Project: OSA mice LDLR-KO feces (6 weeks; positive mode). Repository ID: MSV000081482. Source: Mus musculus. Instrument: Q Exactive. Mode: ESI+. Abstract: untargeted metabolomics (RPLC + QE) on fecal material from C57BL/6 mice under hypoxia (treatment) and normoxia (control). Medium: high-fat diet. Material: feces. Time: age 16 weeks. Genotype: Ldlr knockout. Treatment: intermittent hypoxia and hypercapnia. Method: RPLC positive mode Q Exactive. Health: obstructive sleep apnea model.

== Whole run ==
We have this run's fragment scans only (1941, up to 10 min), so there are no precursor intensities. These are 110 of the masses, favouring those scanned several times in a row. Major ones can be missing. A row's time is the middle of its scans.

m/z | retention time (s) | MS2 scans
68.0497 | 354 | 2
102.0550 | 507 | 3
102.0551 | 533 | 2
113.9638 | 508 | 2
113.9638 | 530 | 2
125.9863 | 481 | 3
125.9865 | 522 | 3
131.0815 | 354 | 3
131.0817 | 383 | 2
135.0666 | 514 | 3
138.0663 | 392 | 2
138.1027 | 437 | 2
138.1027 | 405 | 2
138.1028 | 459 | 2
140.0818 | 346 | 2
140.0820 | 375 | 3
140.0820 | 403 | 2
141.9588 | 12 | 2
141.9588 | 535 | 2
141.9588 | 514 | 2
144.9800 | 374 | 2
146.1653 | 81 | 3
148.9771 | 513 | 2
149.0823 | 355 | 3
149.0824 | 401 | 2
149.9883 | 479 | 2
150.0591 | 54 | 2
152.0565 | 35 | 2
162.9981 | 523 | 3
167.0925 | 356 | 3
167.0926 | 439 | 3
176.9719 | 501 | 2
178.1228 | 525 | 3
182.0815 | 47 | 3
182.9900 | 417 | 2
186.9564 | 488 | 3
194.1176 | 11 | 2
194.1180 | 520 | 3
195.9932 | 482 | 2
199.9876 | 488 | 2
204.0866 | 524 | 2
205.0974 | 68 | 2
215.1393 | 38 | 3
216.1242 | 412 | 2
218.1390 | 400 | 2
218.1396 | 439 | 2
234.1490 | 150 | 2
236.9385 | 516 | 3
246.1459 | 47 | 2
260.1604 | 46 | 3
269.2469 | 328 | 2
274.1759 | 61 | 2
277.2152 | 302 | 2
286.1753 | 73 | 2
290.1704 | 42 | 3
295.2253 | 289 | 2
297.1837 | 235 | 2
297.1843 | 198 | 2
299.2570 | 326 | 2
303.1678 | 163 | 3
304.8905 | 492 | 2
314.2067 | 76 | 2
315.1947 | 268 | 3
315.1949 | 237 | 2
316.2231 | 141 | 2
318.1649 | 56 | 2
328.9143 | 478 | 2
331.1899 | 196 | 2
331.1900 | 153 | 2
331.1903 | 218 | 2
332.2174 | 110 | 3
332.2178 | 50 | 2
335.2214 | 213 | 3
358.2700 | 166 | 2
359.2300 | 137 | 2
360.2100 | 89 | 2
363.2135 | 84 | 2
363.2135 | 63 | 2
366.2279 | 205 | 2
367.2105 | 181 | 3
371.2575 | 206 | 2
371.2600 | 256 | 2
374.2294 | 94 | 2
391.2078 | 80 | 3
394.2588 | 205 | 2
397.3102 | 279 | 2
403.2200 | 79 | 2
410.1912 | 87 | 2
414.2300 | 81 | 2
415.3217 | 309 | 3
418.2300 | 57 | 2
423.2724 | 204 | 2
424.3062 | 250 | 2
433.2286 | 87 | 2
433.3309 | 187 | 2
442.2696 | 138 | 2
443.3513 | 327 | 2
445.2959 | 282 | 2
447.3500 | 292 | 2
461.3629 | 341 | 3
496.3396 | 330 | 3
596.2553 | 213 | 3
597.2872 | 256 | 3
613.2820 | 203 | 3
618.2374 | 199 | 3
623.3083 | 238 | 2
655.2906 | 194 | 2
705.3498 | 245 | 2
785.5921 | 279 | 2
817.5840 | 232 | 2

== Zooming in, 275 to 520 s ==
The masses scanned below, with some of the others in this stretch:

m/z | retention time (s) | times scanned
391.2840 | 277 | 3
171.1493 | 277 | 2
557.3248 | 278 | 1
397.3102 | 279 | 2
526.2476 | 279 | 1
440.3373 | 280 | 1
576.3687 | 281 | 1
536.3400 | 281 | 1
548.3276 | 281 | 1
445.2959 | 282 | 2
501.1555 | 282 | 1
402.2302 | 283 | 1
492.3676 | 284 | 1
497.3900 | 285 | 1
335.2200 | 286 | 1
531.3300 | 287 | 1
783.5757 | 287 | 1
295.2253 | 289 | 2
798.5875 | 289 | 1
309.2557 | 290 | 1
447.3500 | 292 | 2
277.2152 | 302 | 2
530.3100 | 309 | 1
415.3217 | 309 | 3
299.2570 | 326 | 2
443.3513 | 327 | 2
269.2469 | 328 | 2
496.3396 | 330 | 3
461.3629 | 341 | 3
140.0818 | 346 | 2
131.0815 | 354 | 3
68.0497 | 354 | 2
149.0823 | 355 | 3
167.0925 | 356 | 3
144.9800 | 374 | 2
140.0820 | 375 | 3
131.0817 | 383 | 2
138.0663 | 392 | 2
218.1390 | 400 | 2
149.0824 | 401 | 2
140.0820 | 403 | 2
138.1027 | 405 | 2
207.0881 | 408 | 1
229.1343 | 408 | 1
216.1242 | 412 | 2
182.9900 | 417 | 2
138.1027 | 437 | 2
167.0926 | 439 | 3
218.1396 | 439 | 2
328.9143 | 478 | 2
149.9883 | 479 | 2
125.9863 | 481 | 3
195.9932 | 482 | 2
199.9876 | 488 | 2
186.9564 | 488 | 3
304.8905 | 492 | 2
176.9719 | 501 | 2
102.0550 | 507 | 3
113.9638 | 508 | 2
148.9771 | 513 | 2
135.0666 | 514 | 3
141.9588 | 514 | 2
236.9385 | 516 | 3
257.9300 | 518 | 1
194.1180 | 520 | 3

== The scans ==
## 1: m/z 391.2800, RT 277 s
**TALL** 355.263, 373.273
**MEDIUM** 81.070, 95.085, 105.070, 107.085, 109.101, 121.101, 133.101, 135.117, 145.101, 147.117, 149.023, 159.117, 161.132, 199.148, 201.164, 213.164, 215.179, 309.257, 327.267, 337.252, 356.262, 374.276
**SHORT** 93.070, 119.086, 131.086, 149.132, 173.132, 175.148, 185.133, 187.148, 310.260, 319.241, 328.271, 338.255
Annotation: Low-mass fragments fit 173.132 C13H17+, 161.132 C12H17+, 159.117 C12H15+, 149.132 C11H17+, 147.117 C11H15+, 145.101 C11H13+, 135.117 C10H15+, 133.101 C10H13+, 131.086 C10H11+, 121.101 C9H13+, 119.086 C9H11+, 109.101 C8H13+, 107.085 C8H11+, 105.070 C8H9+, 95.085 C7H11+, 93.070 C7H9+, 81.070 C6H9+. Formula candidates: C22H40NaO4+ 0.09. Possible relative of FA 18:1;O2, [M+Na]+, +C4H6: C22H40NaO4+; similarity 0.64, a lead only.

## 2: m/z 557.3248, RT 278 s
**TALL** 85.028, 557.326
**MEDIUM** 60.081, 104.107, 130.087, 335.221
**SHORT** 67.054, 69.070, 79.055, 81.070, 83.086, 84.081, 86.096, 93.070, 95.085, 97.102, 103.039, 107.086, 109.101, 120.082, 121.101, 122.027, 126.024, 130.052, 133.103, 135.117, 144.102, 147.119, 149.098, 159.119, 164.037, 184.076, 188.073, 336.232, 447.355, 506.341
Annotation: Low-mass fragments fit 135.117 C10H15+, 121.101 C9H13+, 109.101 C8H13+, 107.086 C8H11+, 104.107 C5H14NO+, 103.039 C4H7O3+, 95.085 C7H11+, 93.070 C7H9+, 86.096 C5H12N+, 85.028 C4H5O2+, 84.081 C5H10N+, 83.086 C6H11+, 81.070 C6H9+, 79.055 C6H7+, 69.070 C5H9+, 67.054 C5H7+, 60.081 C3H10N+. Possible markers: 104.107 (choline), 85.028 (the acylcarnitine marker).

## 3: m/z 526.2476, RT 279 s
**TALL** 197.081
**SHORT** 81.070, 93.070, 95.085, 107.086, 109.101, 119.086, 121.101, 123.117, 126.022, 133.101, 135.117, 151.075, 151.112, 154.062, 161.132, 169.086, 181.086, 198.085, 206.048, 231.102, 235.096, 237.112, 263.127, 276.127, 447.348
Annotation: Low-mass fragments fit 123.117 C9H15+, 107.086 C8H11+, 95.085 C7H11+.

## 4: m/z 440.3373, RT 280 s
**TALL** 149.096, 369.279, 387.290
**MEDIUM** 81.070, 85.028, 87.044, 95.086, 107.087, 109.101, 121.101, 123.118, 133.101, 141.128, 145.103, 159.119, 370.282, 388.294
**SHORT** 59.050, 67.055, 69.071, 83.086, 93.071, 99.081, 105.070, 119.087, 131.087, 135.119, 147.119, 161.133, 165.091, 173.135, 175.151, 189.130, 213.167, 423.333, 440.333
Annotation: Likely formula C25H42O5 ([M+NH4]+, ion C25H46NO5+).
Possible structures for C25H42O5 [M+NH4]+ (probability):
- CC(CC(C)C1CCC2C3C(O)CC4CC(O)CCC4(C)C3CC(O)C12C)C(=O)O, p=0.06
- CCC1C(O)C2C3CCC(C(C)CC(=O)O)C3(C)CC(O)C2C2(C)CCC(O)CC12, p=0.04
- 7-Methyl-cholic acid, CC(CCC(=O)O)C1CCC2C3C(CC(O)C12C)C1(C)CCC(O)CC1CC3(C)O, p=0.03
- something else, p=0.87
Fragment ions:
- 59.050: C3H7O+
- 67.055: C5H7+
- 69.071: C5H9+
- 81.070: C6H9+
- 83.086: C6H11+
- 85.028: C4H5O2+
- 87.044: C4H7O2+
- 93.071: C7H9+
- 95.086: C7H11+
- 99.081: C6H11O+
- 105.070: C8H9+
- 107.087: C8H11+
- 109.101: C8H13+
- 121.101: C9H13+
- 133.101: C10H13+
- 141.128: C9H17O+
- 149.096: C10H13O+
- 161.133: C12H17+
- 165.091: C10H13O2+
- 369.279: C25H37O2+
- 387.290: C25H39O3+ (2 H2O + NH3 lost)
- 440.333: C25H46NO5+ (precursor)

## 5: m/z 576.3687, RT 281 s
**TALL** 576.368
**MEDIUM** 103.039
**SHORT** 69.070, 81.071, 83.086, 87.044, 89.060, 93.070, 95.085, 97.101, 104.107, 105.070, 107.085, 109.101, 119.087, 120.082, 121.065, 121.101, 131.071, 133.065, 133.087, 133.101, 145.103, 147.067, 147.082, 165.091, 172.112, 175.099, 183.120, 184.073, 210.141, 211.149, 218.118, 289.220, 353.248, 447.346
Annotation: Low-mass fragments fit 172.112 C12H14N+, 133.101 C10H13+, 121.101 C9H13+, 109.101 C8H13+, 107.085 C8H11+, 105.070 C8H9+, 104.107 C5H14NO+, 103.039 C4H7O3+, 97.101 C7H13+, 95.085 C7H11+, 93.070 C7H9+, 89.060 C4H9O2+, 87.044 C4H7O2+, 83.086 C6H11+, 81.071 C6H9+, 69.070 C5H9+. Possible markers: 104.107 (choline), 89.060 (polyethylene glycol unit).

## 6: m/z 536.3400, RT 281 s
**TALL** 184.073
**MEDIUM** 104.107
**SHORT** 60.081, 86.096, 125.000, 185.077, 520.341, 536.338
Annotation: Low-mass fragments fit 104.107 C5H14NO+, 86.096 C5H12N+. Possible markers: 104.107 (choline).

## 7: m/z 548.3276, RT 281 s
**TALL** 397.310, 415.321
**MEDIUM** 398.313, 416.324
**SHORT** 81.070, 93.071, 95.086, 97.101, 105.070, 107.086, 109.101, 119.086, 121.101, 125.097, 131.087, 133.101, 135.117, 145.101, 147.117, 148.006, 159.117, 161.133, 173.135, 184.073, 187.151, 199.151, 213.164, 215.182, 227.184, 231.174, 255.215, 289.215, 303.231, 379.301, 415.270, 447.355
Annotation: Likely formula C27H46O8S ([M+NH4]+, ion C27H50NO8S+).

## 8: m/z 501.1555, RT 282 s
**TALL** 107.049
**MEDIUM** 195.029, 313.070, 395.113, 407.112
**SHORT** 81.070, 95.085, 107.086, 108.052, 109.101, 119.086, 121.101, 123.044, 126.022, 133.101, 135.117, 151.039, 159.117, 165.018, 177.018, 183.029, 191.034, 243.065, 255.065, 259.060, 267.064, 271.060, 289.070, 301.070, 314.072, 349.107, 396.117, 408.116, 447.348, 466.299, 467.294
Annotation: [M+H]+ of C29H24O8; a weak lead is gericudranin D, O=C1c2c(O)c(Cc3ccc(O)cc3)c(O)c(Cc3ccc(O)cc3)c2OC(c2ccc(O)cc2)C1O or something close to it.
Possible structures for C29H24O8 [M+H]+ (probability):
- gericudranin D, O=C1c2c(O)c(Cc3ccc(O)cc3)c(O)c(Cc3ccc(O)cc3)c2OC(c2ccc(O)cc2)C1O, p=0.32
- something else, p=0.68
Fragment ions:
- 81.070: C6H9+
- 95.085: C7H11+
- 107.049: C7H7O+
- 107.086: C8H11+
- 109.101: C8H13+
- 119.086: C9H11+
- 121.101: C9H13+
- 123.044: C7H7O2+
- 133.101: C10H13+
- 135.117: C10H15+
- 151.039: C8H7O3+
- 159.117: C12H15+
- 165.018: C8H5O4+
- 177.018: C9H5O4+
- 183.029: C8H7O5+
- 191.034: C10H7O4+
- 195.029: C9H7O5+
- 243.065: C14H11O4+
- 255.065: C15H11O4+
- 259.060: C14H11O5+
- 267.064: C16H11O4+
- 271.060: C15H11O5+
- 289.070: C15H13O6+
- 301.070: C16H13O6+
- 313.070: C17H13O6+
- 349.107: C21H17O5+
- 395.113: C22H19O7+
- 407.112: C23H19O7+ (C6H6O lost)

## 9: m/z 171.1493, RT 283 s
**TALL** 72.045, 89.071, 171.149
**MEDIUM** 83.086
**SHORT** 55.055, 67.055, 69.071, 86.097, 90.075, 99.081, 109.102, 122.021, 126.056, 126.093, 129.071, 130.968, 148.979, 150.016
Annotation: Likely formula C9H18N2O ([M+H]+, ion C9H19N2O+).
Possible structures for C9H18N2O [M+H]+ (probability):
- 3-Cyclohexyl-1,1-dimethylurea, CN(C)C(=O)NC1CCCCC1, p=0.48
- something else, p=0.52
Fragment ions:
- 55.055: C4H7+
- 69.071: C5H9+
- 72.045: C3H6NO+ (C6H13N lost)
- 83.086: C6H11+ (C3H8N2O lost)
- 86.097: C5H12N+ (C4H7NO lost)
- 89.071: C3H9N2O+ (C6H10 lost)
- 109.102: C8H13+ (CH6N2O lost)
- 171.149: C9H19N2O+ (precursor)

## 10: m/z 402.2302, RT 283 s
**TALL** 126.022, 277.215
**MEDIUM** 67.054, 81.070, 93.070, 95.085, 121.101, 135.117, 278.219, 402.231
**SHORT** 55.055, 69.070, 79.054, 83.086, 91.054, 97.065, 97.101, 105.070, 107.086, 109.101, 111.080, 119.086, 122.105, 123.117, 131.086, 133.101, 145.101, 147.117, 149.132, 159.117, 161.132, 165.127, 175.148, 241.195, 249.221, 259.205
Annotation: A weak lead: FA 18:3;O amide of taurine, C20H35NO5S, [M+H]+.
Fragment ions:
- 67.054: C5H7+
- 69.070: C5H9+
- 79.054: C6H7+
- 81.070: C6H9+
- 83.086: C6H11+
- 91.054: C7H7+
- 93.070: C7H9+
- 95.085: C7H11+
- 97.101: C7H13+
- 105.070: C8H9+
- 107.086: C8H11+
- 109.101: C8H13+
- 119.086: C9H11+
- 121.101: C9H13+
- 126.022: C2H8NO3S+
- 131.086: C10H11+
- 133.101: C10H13+
- 135.117: C10H15+
- 145.101: C11H13+
- 147.117: C11H15+
- 149.132: C11H17+
- 159.117: C12H15+
- 161.132: C12H17+
- 175.148: C13H19+
- 241.195: C18H25+
- 249.221: C17H29O+
- 259.205: C18H27O+
- 277.215: C18H29O2+
- 402.231: C20H36NO5S+ (precursor)

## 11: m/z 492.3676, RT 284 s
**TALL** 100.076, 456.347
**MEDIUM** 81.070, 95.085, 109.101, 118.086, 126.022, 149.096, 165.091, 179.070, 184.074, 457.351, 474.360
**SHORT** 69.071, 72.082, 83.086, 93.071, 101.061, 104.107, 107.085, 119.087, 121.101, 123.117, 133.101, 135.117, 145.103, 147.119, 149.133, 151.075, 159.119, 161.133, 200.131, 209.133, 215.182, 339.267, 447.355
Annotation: [M+H]+ of C29H49NO5; a weak lead is Val-DCA, CC(C)C(NC(=O)CCC(C)C1CCC2C3CCC4CC(O)CCC4(C)C3CC(O)C12C)C(=O)O or something close to it.
Fragment ions:
- 69.071: C5H9+
- 72.082: C4H10N+
- 81.070: C6H9+
- 83.086: C6H11+
- 93.071: C7H9+
- 95.085: C7H11+
- 100.076: C5H10NO+
- 101.061: C5H9O2+
- 104.107: C5H14NO+
- 107.085: C8H11+
- 109.101: C8H13+
- 118.086: C5H12NO2+
- 121.101: C9H13+
- 123.117: C9H15+
- 133.101: C10H13+
- 135.117: C10H15+
- 149.096: C10H13O+
- 149.133: C11H17+
- 151.075: C9H11O2+
- 161.133: C12H17+
- 165.091: C10H13O2+
- 179.070: C10H11O3+
- 209.133: C16H17+
- 456.347: C29H46NO3+ (2 H2O lost)
- 474.360: C29H48NO4+ (H2O lost)

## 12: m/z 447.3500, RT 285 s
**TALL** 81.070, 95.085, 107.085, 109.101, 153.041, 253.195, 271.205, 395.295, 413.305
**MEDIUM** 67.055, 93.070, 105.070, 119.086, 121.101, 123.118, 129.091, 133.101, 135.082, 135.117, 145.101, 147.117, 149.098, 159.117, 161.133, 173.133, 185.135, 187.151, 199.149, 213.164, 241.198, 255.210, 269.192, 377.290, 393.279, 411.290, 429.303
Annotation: Best ion formula, uncertain: C28H47O4+. This scan alone may not settle the call.
Fragment ions:
- 67.055: C5H7+
- 81.070: C6H9+
- 93.070: C7H9+
- 95.085: C7H11+
- 105.070: C8H9+
- 107.085: C8H11+
- 109.101: C8H13+
- 119.086: C9H11+
- 121.101: C9H13+
- 129.091: C7H13O2+
- 133.101: C10H13+
- 135.117: C10H15+
- 145.101: C11H13+
- 147.117: C11H15+
- 159.117: C12H15+
- 161.133: C12H17+
- 173.133: C13H17+
- 199.149: C15H19+
- 213.164: C16H21+
- 255.210: C19H27+
- 271.205: C19H27O+
- 395.295: C27H39O2+
- 413.305: C27H41O3+

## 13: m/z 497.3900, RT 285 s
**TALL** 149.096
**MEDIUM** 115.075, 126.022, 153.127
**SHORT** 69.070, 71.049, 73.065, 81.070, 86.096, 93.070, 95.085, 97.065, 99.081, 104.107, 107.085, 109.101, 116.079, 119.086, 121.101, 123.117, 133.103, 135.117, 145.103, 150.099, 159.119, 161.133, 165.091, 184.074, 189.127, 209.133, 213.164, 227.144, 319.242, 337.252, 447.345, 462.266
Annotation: Low-mass fragments fit 135.117 C10H15+, 121.101 C9H13+, 109.101 C8H13+, 107.085 C8H11+, 104.107 C5H14NO+, 95.085 C7H11+, 93.070 C7H9+, 81.070 C6H9+, 69.070 C5H9+.

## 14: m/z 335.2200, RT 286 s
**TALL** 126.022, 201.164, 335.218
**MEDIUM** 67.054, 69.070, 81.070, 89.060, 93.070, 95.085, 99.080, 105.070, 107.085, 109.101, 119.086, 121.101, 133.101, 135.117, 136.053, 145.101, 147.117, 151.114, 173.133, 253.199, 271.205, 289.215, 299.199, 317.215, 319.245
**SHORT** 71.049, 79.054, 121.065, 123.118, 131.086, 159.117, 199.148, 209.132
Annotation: Losses from the precursor: 2 H2O to 299.199, CH2O2 to 289.215, CH2O2 + H2O to 271.205. Low-mass fragments fit 173.133 C13H17+, 159.117 C12H15+, 147.117 C11H15+, 145.101 C11H13+, 135.117 C10H15+, 133.101 C10H13+, 131.086 C10H11+, 121.101 C9H13+, 119.086 C9H11+, 109.101 C8H13+, 107.085 C8H11+, 105.070 C8H9+, 95.085 C7H11+, 93.070 C7H9+, 89.060 C4H9O2+, 81.070 C6H9+, 79.054 C6H7+, 69.070 C5H9+, 67.054 C5H7+. Possible markers: 89.060 (polyethylene glycol unit).

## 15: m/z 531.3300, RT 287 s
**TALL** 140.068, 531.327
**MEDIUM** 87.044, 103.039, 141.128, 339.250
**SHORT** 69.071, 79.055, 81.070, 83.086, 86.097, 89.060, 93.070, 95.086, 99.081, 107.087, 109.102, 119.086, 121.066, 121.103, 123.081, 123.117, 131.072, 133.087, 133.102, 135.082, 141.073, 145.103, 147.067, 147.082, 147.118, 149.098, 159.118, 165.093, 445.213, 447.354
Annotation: Low-mass fragments fit 147.118 C11H15+, 123.117 C9H15+, 119.086 C9H11+, 109.102 C8H13+, 107.087 C8H11+, 103.039 C4H7O3+, 95.086 C7H11+, 89.060 C4H9O2+, 87.044 C4H7O2+, 86.097 C5H12N+, 83.086 C6H11+, 81.070 C6H9+, 79.055 C6H7+, 69.071 C5H9+.

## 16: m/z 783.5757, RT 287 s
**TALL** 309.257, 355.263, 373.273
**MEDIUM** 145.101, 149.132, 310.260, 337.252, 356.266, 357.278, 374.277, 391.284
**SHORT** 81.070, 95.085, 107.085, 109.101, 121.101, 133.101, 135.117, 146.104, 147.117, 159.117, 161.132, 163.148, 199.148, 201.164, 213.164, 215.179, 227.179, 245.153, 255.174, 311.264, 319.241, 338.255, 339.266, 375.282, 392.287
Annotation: Best ion formula, uncertain: C48H79O8+.
Possible structures for C48H78O8 [M+H]+ (probability):
- CC(CCC(=O)OC1CCC2(C)C(C1)CC(O)C1C2CC(O)C2(C)C(C(C)CCC(=O)O)CCC12)C1CCC2C3CCC4CC(O)CCC4(C)C3CC(O)C12C, p=0.29
- CC(CCC(=O)O)C1CCC2C3C(O)CC4CC(OC(=O)CCC(C)C5CCC6C7C(O)CC8CC(O)CCC8(C)C7CC(O)C56C)CCC4(C)C3CCC12C, p=0.14
- CC(CCC(=O)OC1CCC2(C)C(C1)CC(O)C1C2CC(O)C2(C)C(C(C)CCC(=O)O)CCC12)C1CCC2C3C(O)CC4CC(O)CCC4(C)C3CCC12C, p=0.04
- something else, p=0.53
Fragment ions:
- 81.070: C6H9+
- 95.085: C7H11+
- 107.085: C8H11+
- 109.101: C8H13+
- 121.101: C9H13+
- 133.101: C10H13+
- 135.117: C10H15+
- 145.101: C11H13+
- 147.117: C11H15+
- 149.132: C11H17+
- 159.117: C12H15+
- 161.132: C12H17+
- 163.148: C12H19+
- 199.148: C15H19+
- 201.164: C15H21+
- 213.164: C16H21+
- 215.179: C16H23+
- 227.179: C17H23+
- 245.153: C16H21O2+
- 309.257: C23H33+
- 319.241: C24H31+
- 337.252: C24H33O+
- 339.266: C24H35O+
- 355.263: C24H35O2+
- 357.278: C24H37O2+
- 373.273: C24H37O3+
- 391.284: C24H39O4+

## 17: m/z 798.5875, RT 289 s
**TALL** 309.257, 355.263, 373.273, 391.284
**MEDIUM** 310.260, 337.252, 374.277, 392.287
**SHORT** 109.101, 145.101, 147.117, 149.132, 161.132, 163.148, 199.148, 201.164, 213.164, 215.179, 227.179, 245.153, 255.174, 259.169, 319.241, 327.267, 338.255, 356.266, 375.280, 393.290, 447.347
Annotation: Likely 12-Ketolithocholic acid, CC(CCC(=O)O)C1CCC2C3CCC4CC(O)CCC4(C)C3CC(=O)C12C or a close isomer (C24H38O4, [2M+NH4]+). Another ion of the same compound would help confirm this.
Fragment ions:
- 145.101: C11H13+
- 149.132: C11H17+
- 215.179: C16H23+
- 309.257: C23H33+
- 319.241: C24H31+
- 337.252: C24H33O+
- 355.263: C24H35O2+
- 373.273: C24H37O3+
- 391.284: C24H39O4+

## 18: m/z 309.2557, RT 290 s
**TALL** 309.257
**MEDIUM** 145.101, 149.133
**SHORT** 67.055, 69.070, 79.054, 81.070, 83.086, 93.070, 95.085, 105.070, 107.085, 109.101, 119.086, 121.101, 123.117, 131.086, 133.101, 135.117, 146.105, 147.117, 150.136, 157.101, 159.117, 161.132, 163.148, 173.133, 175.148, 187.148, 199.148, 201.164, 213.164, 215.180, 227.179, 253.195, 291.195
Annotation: Best ion formula, uncertain: C23H33+. May be an in-source fragment.
Fragment ions:
- 67.055: C5H7+
- 69.070: C5H9+
- 79.054: C6H7+
- 81.070: C6H9+
- 83.086: C6H11+
- 93.070: C7H9+
- 95.085: C7H11+
- 105.070: C8H9+
- 107.085: C8H11+
- 109.101: C8H13+
- 119.086: C9H11+
- 121.101: C9H13+
- 131.086: C10H11+
- 133.101: C10H13+
- 135.117: C10H15+
- 145.101: C11H13+
- 147.117: C11H15+
- 149.133: C11H17+
- 159.117: C12H15+
- 161.132: C12H17+
- 163.148: C12H19+
- 173.133: C13H17+
- 175.148: C13H19+
- 187.148: C14H19+
- 199.148: C15H19+
- 201.164: C15H21+
- 213.164: C16H21+ (C7H12 lost)
- 215.180: C16H23+ (C7H10 lost)
- 227.179: C17H23+ (C6H10 lost)
- 309.257: C23H33+ (precursor)

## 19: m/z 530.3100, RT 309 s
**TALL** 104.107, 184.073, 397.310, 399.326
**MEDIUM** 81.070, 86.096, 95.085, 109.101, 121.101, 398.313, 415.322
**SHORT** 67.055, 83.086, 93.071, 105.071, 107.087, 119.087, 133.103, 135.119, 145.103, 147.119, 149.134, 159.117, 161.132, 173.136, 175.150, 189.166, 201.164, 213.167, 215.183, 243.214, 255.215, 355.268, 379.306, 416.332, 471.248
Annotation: Low-mass fragments fit 161.132 C12H17+, 159.117 C12H15+, 121.101 C9H13+, 109.101 C8H13+, 107.087 C8H11+, 105.071 C8H9+, 104.107 C5H14NO+, 95.085 C7H11+, 93.071 C7H9+, 86.096 C5H12N+, 83.086 C6H11+, 81.070 C6H9+, 67.055 C5H7+. Possible markers: 104.107 (choline).

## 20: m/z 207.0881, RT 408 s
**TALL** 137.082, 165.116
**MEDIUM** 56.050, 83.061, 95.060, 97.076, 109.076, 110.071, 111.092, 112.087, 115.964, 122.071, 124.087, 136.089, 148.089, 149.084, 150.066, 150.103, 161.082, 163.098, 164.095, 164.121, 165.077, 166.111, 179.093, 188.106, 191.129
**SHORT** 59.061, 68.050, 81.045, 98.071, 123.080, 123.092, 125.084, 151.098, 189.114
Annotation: Best ion formula, uncertain: C9H11N4O2+. This spectrum alone may not be enough to confirm it.
Fragment ions:
- 56.050: C3H6N+
- 59.061: C2H7N2+
- 68.050: C4H6N+
- 81.045: C4H5N2+
- 83.061: C4H7N2+
- 95.060: C5H7N2+
- 97.076: C5H9N2+
- 98.071: C4H8N3+
- 109.076: C6H9N2+ (C3H2N2O2 lost)
- 110.071: C5H8N3+ (C4H3NO2 lost)
- 111.092: C6H11N2+ (C3N2O2 lost)
- 122.071: C6H8N3+ (C3H3NO2 lost)
- 123.092: C7H11N2+ (C2N2O2 lost)
- 124.087: C6H10N3+ (C3HNO2 lost)
- 137.082: C6H9N4+ (C3H2O2 lost)
- 150.066: C7H8N3O+ (C2H3NO lost)
- 151.098: C7H11N4+ (C2O2 lost)
- 161.082: C8H9N4+ (CH2O2 lost)
- 163.098: C8H11N4+ (CO2 lost)
- 165.077: C7H9N4O+ (C2H2O lost)
- 179.093: C8H11N4O+ (CO lost)

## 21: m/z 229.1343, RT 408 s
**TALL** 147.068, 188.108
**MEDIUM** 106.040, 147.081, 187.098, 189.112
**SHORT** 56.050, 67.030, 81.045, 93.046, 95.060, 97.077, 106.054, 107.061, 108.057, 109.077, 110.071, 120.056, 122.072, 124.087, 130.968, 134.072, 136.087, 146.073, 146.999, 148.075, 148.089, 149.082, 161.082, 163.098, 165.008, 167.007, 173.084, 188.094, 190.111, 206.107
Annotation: Formula candidates: C14H17N2O+ 0.57. The first would be C14H16N2O as [M+H]+. Assuming C14H17N2O+: assigned product ions: 188.108 C12H14NO+, 148.075 C9H10NO+, 147.081 C10H11O+, 109.077 C6H9N2+, 107.061 C6H7N2+, 97.077 C5H9N2+, 95.060 C5H7N2+, 93.046 C5H5N2+, 81.045 C4H5N2+, 67.030 C3H3N2+, 56.050 C3H6N+.

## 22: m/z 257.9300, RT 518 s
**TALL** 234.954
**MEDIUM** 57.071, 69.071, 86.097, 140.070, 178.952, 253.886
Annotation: Likely inorganic or metal-containing ion.

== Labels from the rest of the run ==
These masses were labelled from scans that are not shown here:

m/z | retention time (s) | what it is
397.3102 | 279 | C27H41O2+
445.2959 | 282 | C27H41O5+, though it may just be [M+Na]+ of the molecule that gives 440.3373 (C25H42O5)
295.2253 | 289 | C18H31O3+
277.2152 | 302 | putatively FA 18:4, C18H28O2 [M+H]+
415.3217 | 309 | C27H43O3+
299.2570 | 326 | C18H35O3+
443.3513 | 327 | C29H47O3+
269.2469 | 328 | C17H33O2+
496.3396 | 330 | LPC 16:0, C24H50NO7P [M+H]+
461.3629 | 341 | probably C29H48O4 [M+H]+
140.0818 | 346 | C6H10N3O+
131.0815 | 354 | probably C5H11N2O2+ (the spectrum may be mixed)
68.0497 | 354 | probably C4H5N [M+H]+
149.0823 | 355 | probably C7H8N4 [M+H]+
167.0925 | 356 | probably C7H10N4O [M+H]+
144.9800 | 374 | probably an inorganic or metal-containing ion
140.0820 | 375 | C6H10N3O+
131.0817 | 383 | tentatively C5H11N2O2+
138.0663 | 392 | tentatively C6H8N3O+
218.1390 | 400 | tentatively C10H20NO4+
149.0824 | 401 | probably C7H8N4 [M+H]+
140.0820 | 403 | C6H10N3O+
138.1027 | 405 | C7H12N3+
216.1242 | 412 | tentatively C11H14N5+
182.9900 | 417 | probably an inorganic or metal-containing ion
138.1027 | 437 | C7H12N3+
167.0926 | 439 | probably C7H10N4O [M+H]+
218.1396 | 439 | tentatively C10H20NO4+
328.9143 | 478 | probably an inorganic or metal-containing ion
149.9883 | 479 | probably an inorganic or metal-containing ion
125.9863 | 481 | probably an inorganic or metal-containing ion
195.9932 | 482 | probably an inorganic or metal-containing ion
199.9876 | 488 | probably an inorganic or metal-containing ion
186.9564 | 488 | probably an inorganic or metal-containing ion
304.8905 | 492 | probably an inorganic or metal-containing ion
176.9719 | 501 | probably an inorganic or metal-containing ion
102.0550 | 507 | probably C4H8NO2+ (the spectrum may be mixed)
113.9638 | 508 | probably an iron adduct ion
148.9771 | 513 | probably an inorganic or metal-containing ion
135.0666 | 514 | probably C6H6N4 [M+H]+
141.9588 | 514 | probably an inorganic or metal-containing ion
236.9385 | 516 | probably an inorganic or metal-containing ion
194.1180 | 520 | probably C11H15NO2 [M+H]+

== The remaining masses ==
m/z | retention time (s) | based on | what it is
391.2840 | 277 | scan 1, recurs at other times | not assigned (perhaps background, or a peak's tail)
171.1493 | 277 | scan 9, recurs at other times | probably C9H18N2O [M+H]+ (perhaps background, or a peak's tail)
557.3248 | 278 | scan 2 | not assigned
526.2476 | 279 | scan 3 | not assigned
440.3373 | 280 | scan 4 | probably C25H42O5 [M+NH4]+
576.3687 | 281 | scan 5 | not assigned
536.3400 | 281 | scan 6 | not assigned
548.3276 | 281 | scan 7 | probably C27H46O8S [M+NH4]+
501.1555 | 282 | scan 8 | tentatively gericudranin D or an isomer, C29H24O8 [M+H]+
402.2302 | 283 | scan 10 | tentatively FA 18:3;O amide of taurine, C20H35NO5S [M+H]+
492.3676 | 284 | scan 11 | tentatively Val-DCA or an isomer, C29H49NO5 [M+H]+
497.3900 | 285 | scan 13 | not assigned
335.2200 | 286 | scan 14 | not assigned
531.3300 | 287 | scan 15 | not assigned
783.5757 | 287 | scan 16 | tentatively C48H79O8+
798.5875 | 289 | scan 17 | likely 12-Ketolithocholic acid or an isomer, C24H38O4 [2M+NH4]+
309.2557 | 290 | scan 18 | tentatively C23H33+
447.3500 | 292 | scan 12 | tentatively C28H47O4+
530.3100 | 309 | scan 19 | not assigned
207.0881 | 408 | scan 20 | tentatively C9H11N4O2+
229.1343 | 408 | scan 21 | not assigned
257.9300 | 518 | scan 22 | probably an inorganic or metal-containing ion